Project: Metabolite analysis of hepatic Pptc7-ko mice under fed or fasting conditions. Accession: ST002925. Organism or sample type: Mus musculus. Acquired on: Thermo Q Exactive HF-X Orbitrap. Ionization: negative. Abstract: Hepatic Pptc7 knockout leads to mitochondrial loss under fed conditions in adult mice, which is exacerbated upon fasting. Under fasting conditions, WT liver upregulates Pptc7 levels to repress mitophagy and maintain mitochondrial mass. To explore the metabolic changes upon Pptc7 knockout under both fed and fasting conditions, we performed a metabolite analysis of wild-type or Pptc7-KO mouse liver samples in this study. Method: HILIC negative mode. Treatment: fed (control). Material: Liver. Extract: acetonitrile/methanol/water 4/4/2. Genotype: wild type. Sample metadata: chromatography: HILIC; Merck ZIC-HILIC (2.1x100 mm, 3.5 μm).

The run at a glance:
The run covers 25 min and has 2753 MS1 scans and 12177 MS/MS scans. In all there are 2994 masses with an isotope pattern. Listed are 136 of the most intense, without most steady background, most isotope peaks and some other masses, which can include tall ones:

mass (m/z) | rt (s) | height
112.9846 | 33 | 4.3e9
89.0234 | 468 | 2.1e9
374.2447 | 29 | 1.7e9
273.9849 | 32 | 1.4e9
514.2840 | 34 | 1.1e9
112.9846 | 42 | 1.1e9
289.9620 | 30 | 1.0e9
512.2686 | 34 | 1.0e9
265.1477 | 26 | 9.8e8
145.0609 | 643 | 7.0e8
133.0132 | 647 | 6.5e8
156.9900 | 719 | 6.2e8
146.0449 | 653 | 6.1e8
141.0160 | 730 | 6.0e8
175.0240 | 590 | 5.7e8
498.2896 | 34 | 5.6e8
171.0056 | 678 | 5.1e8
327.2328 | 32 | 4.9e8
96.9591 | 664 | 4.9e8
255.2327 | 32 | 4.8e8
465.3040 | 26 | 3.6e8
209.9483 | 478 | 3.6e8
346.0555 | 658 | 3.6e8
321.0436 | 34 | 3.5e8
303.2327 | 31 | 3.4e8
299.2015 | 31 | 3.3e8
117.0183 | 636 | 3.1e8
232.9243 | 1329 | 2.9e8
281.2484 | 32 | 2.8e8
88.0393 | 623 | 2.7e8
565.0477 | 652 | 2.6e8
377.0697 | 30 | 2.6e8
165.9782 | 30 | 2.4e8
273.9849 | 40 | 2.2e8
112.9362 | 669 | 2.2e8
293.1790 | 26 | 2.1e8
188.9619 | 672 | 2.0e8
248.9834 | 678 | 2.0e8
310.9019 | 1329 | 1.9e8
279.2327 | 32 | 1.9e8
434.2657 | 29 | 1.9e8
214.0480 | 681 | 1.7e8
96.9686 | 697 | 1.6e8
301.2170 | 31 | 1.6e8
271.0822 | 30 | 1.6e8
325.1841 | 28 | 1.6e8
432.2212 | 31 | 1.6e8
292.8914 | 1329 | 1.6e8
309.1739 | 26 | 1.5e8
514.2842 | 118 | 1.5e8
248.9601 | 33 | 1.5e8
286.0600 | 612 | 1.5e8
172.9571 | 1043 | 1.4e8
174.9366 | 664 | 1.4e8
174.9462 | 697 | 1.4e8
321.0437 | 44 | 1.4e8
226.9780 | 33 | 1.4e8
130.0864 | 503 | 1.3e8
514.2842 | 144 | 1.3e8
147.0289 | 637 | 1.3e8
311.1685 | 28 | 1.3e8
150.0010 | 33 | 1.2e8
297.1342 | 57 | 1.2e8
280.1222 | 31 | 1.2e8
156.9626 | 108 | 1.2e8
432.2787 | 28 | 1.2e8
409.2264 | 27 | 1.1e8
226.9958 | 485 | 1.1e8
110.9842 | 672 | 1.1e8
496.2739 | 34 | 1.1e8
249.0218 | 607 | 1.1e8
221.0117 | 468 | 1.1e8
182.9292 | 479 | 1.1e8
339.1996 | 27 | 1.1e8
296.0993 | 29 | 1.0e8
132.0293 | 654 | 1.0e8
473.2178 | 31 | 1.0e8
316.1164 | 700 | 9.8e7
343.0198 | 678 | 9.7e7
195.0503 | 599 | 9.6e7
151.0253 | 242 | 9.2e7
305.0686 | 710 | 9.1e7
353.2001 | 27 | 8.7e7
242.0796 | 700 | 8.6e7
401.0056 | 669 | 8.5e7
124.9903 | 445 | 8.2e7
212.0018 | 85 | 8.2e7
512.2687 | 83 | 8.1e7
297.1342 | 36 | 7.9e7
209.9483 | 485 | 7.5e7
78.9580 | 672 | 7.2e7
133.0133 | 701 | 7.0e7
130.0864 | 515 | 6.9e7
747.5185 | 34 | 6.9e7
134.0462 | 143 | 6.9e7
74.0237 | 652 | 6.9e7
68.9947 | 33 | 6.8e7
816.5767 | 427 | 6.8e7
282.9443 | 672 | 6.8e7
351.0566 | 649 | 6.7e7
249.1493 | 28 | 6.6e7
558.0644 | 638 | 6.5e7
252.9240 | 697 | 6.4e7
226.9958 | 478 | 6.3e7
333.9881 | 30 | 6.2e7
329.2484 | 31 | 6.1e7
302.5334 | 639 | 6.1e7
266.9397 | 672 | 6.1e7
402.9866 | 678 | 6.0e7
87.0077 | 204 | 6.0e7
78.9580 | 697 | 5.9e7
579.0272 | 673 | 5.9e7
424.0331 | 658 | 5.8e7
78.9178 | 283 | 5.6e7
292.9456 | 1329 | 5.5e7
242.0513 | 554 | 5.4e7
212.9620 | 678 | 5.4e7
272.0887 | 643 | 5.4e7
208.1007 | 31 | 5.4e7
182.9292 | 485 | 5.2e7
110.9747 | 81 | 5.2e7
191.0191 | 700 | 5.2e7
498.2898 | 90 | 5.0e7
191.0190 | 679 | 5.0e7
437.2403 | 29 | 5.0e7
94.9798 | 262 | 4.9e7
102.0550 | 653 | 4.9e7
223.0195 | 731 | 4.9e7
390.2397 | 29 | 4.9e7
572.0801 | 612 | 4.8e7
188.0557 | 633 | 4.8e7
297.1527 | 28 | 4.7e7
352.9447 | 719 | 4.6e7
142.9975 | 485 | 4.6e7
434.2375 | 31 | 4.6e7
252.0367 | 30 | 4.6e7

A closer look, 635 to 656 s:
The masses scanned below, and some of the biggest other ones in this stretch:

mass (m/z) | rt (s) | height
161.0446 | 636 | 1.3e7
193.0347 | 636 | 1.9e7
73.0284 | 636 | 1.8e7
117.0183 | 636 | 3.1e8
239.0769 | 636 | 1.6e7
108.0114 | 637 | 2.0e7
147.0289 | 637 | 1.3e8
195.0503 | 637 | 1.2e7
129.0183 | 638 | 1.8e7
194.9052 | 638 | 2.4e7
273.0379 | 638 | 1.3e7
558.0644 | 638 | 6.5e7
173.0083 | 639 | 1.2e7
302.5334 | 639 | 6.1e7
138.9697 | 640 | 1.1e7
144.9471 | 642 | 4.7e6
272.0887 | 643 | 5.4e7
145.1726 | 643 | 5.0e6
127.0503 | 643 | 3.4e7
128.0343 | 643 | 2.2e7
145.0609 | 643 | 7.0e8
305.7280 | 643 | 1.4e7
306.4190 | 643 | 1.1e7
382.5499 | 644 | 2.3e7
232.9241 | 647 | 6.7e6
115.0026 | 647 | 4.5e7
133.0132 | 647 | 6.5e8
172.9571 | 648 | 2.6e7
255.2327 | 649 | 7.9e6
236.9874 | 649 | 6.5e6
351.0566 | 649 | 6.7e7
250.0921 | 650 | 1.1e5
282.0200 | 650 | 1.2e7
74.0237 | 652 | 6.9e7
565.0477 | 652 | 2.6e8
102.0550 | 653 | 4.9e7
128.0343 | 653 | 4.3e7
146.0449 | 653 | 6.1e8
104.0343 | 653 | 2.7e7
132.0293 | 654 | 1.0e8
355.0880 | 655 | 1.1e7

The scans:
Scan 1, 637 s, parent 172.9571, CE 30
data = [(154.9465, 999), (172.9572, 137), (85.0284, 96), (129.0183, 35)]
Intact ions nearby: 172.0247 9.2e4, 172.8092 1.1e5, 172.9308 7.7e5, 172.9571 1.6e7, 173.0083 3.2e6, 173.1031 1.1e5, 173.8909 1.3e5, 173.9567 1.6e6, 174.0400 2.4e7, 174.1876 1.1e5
Reads as inorganic or metal-containing ion.

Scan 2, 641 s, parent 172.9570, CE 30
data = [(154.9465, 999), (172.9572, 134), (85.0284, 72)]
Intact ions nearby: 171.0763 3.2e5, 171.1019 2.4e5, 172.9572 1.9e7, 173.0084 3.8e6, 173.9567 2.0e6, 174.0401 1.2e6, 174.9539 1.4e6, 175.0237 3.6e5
Losses from the precursor: H2O to 154.9465. Candidate ion formulas, none certain: C5H2ClN2OS- 0.38. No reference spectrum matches.

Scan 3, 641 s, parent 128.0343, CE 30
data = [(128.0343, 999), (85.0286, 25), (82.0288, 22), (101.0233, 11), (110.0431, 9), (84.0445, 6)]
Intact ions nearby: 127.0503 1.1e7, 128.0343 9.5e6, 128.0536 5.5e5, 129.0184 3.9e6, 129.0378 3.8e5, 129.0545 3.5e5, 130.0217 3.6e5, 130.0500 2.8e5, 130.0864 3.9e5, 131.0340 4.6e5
Best ion formula, uncertain: C5H6NO3-. This scan alone may not settle the call.
Assigned peaks: 82.0288 = C4H4NO- | 84.0445 = C4H6NO- | 85.0286 = C4H5O2- | 101.0233 = C4H5O3- | 128.0343 = C5H6NO3- precursor

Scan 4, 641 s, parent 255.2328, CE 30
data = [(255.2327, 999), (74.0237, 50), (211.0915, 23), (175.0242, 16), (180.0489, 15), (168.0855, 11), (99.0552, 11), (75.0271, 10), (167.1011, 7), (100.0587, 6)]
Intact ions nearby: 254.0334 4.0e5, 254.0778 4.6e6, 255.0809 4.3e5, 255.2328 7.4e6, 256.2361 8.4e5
Best ion formula, uncertain: C16H31O2-.

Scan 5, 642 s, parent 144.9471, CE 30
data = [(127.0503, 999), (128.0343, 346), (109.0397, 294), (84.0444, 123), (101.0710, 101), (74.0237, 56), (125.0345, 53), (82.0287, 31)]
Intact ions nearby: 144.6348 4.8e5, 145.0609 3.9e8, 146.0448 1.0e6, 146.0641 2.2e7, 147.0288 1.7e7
No formula scored well. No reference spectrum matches. The spectrum may be mixed.

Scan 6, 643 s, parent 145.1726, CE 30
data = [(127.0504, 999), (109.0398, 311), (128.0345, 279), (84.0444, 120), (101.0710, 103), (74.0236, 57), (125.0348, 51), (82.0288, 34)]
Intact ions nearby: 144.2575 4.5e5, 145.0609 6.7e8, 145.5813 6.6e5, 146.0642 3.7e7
No formula scored well. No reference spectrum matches. The spectrum may be mixed.

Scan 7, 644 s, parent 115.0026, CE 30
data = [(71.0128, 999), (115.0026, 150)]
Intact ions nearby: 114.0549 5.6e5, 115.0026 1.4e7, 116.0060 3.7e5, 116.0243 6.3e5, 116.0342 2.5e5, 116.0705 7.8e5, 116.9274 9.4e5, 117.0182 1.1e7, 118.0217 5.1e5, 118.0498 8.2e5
Losses from the precursor: CO2 to 71.0128. No formula scored well. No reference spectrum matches.

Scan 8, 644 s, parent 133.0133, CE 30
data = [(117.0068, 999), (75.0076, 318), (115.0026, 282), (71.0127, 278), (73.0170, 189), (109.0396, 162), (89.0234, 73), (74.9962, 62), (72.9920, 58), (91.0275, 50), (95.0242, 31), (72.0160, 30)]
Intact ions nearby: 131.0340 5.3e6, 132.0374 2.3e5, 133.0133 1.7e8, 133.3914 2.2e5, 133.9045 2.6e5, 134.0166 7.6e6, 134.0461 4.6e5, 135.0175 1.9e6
C4H5O5-; most likely C4H6O5 as [M-H]-. No structure assigned. Much of the strong signal is not assigned to this ion.

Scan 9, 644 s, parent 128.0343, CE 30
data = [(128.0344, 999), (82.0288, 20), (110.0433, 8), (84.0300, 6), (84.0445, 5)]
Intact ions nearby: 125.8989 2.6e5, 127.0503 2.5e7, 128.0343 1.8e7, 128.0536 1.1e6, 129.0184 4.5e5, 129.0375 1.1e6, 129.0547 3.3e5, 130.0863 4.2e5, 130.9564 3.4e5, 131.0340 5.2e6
Best ion formula, uncertain: C5H6NO3-. This scan alone may not settle the call.
Assigned peaks: 82.0288 = C4H4NO- | 84.0445 = C4H6NO- | 128.0344 = C5H6NO3- precursor

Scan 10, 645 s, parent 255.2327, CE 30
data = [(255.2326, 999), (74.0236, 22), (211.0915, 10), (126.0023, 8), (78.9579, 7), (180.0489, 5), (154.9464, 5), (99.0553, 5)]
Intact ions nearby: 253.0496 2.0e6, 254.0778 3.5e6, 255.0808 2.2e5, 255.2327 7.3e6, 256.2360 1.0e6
C16H31O2-; most likely C16H32O2 as [M-H]-. No structure assigned.

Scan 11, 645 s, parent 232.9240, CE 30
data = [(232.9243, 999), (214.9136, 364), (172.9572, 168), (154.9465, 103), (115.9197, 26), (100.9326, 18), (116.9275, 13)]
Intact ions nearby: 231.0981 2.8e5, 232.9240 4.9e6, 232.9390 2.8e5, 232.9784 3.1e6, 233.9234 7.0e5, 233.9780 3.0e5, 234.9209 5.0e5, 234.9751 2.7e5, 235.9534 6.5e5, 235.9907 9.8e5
Reads as inorganic or metal-containing ion.

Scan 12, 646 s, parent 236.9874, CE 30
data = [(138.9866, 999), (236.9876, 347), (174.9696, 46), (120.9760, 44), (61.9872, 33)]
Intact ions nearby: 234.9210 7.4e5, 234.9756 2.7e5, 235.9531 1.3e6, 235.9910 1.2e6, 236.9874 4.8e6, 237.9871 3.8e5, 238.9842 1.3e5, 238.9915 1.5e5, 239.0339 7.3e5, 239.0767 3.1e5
Reads as inorganic or metal-containing ion.

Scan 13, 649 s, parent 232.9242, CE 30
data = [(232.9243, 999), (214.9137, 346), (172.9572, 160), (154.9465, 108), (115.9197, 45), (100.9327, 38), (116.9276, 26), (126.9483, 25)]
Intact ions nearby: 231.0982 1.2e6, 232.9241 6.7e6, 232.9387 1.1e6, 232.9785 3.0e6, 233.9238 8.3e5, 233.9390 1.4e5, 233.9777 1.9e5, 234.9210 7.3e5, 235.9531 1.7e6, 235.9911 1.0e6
Reads as inorganic or metal-containing ion.

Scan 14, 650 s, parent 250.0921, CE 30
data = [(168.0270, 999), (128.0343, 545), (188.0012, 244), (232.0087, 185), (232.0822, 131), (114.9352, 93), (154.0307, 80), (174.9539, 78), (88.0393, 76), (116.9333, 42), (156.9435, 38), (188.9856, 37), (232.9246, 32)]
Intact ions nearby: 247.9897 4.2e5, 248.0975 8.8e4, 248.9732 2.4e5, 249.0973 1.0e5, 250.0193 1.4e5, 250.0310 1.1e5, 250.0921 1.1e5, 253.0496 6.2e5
No formula scored well. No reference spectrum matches. The spectrum may be mixed.

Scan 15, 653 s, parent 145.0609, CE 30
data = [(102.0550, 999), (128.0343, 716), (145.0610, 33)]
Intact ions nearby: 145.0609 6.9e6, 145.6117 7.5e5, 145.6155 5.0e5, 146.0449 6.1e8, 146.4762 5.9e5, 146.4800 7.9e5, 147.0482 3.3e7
Likely Glutamine, NC(=O)CCC(N)C(=O)O (C5H10N2O3, [M-H]-). Likely class: Carboxylic acids and derivatives.
Assigned peaks: 102.0550 = C4H8NO2- | 128.0343 = C5H6NO3- | 145.0610 = C5H9N2O3- precursor
Ranked candidates for C5H10N2O3 [M-H]-: Glutamine, NC(=O)CCC(N)C(=O)O (0.83) | not listed (0.17)

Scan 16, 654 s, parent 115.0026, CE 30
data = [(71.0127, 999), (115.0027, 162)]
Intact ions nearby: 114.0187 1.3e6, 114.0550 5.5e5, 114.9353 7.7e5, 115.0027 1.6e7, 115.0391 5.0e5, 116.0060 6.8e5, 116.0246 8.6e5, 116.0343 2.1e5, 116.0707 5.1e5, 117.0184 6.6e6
Elutes with scan 8, and together they fit one molecule, C4H6O5, as [M-H]- there and [M-H-H2O]- here. From this scan alone: Losses from the precursor: CO2 to 71.0127. No formula scored well. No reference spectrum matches.

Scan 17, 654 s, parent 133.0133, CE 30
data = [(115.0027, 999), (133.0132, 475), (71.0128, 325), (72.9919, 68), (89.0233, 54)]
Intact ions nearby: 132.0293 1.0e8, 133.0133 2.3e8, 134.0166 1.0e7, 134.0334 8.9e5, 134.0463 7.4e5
Tentatively Malic acid, O=C(O)CC(O)C(=O)O (C4H6O5, [M-H]-). Likely class: Hydroxy acids and derivatives.
Assigned peaks: 71.0128 = C3H3O2- | 72.9919 = C2HO3- | 89.0233 = C3H5O3- | 115.0027 = C4H3O4- | 133.0132 = C4H5O5- precursor
Ranked candidates for C4H6O5 [M-H]-: Malic acid, O=C(O)CC(O)C(=O)O (0.55) | 2,3-dihydroxy-4-oxobutanoic acid, O=CC(O)C(O)C(=O)O (0.03) | not listed (0.42)

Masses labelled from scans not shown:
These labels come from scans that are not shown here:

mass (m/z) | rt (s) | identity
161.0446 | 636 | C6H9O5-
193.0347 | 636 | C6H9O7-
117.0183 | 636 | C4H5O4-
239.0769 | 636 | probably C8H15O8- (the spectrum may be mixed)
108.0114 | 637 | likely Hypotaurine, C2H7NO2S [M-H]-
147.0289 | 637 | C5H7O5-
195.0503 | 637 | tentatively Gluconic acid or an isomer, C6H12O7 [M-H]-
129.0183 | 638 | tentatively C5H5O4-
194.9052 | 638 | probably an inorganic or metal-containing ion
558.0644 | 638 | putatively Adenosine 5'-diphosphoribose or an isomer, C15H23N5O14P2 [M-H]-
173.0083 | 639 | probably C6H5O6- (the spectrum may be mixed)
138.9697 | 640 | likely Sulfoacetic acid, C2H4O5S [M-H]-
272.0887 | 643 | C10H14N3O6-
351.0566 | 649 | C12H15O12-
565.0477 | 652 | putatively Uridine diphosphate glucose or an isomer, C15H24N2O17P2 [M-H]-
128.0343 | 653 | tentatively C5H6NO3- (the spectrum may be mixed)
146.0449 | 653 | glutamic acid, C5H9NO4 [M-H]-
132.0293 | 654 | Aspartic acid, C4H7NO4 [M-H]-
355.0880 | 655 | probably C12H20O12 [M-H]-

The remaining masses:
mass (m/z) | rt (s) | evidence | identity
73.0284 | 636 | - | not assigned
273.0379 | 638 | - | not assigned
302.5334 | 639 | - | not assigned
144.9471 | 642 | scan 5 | not assigned
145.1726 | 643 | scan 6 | not assigned
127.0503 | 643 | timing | probably [M-H-H2O]- of the molecule that gives 145.0609 (likely Glutamine)
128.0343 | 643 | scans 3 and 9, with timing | C5H6NO3-, probably an in-source fragment of the molecule that gives 145.0609 (likely Glutamine)
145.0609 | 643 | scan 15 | likely Glutamine, C5H10N2O3 [M-H]-
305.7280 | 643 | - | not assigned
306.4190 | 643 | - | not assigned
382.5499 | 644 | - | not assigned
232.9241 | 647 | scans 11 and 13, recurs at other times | probably an inorganic or metal-containing ion (perhaps background, or a peak's tail)
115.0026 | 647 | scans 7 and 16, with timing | probably [M-H-H2O]- of the molecule that gives 133.0132 (tentatively Malic acid)
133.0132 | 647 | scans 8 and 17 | tentatively Malic acid, C4H6O5 [M-H]-
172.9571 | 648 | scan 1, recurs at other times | probably an inorganic or metal-containing ion (perhaps background, or a peak's tail)
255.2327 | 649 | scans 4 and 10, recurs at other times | probably C16H32O2 [M-H]- (perhaps background, or a peak's tail)
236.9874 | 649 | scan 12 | probably an inorganic or metal-containing ion
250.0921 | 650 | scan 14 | not assigned
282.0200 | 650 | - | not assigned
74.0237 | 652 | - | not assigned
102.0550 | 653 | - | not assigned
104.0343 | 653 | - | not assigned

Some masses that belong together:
- At 643 s, 3 masses probably come from one molecule, likely Glutamine (C5H10N2O3): 145.0609 [M-H]-, 127.0503 [M-H-H2O]- and 128.0343 fragment.
- At 647 s, 2 masses probably come from one molecule, tentatively Malic acid (C4H6O5): 133.0132 [M-H]- and 115.0026 [M-H-H2O]-.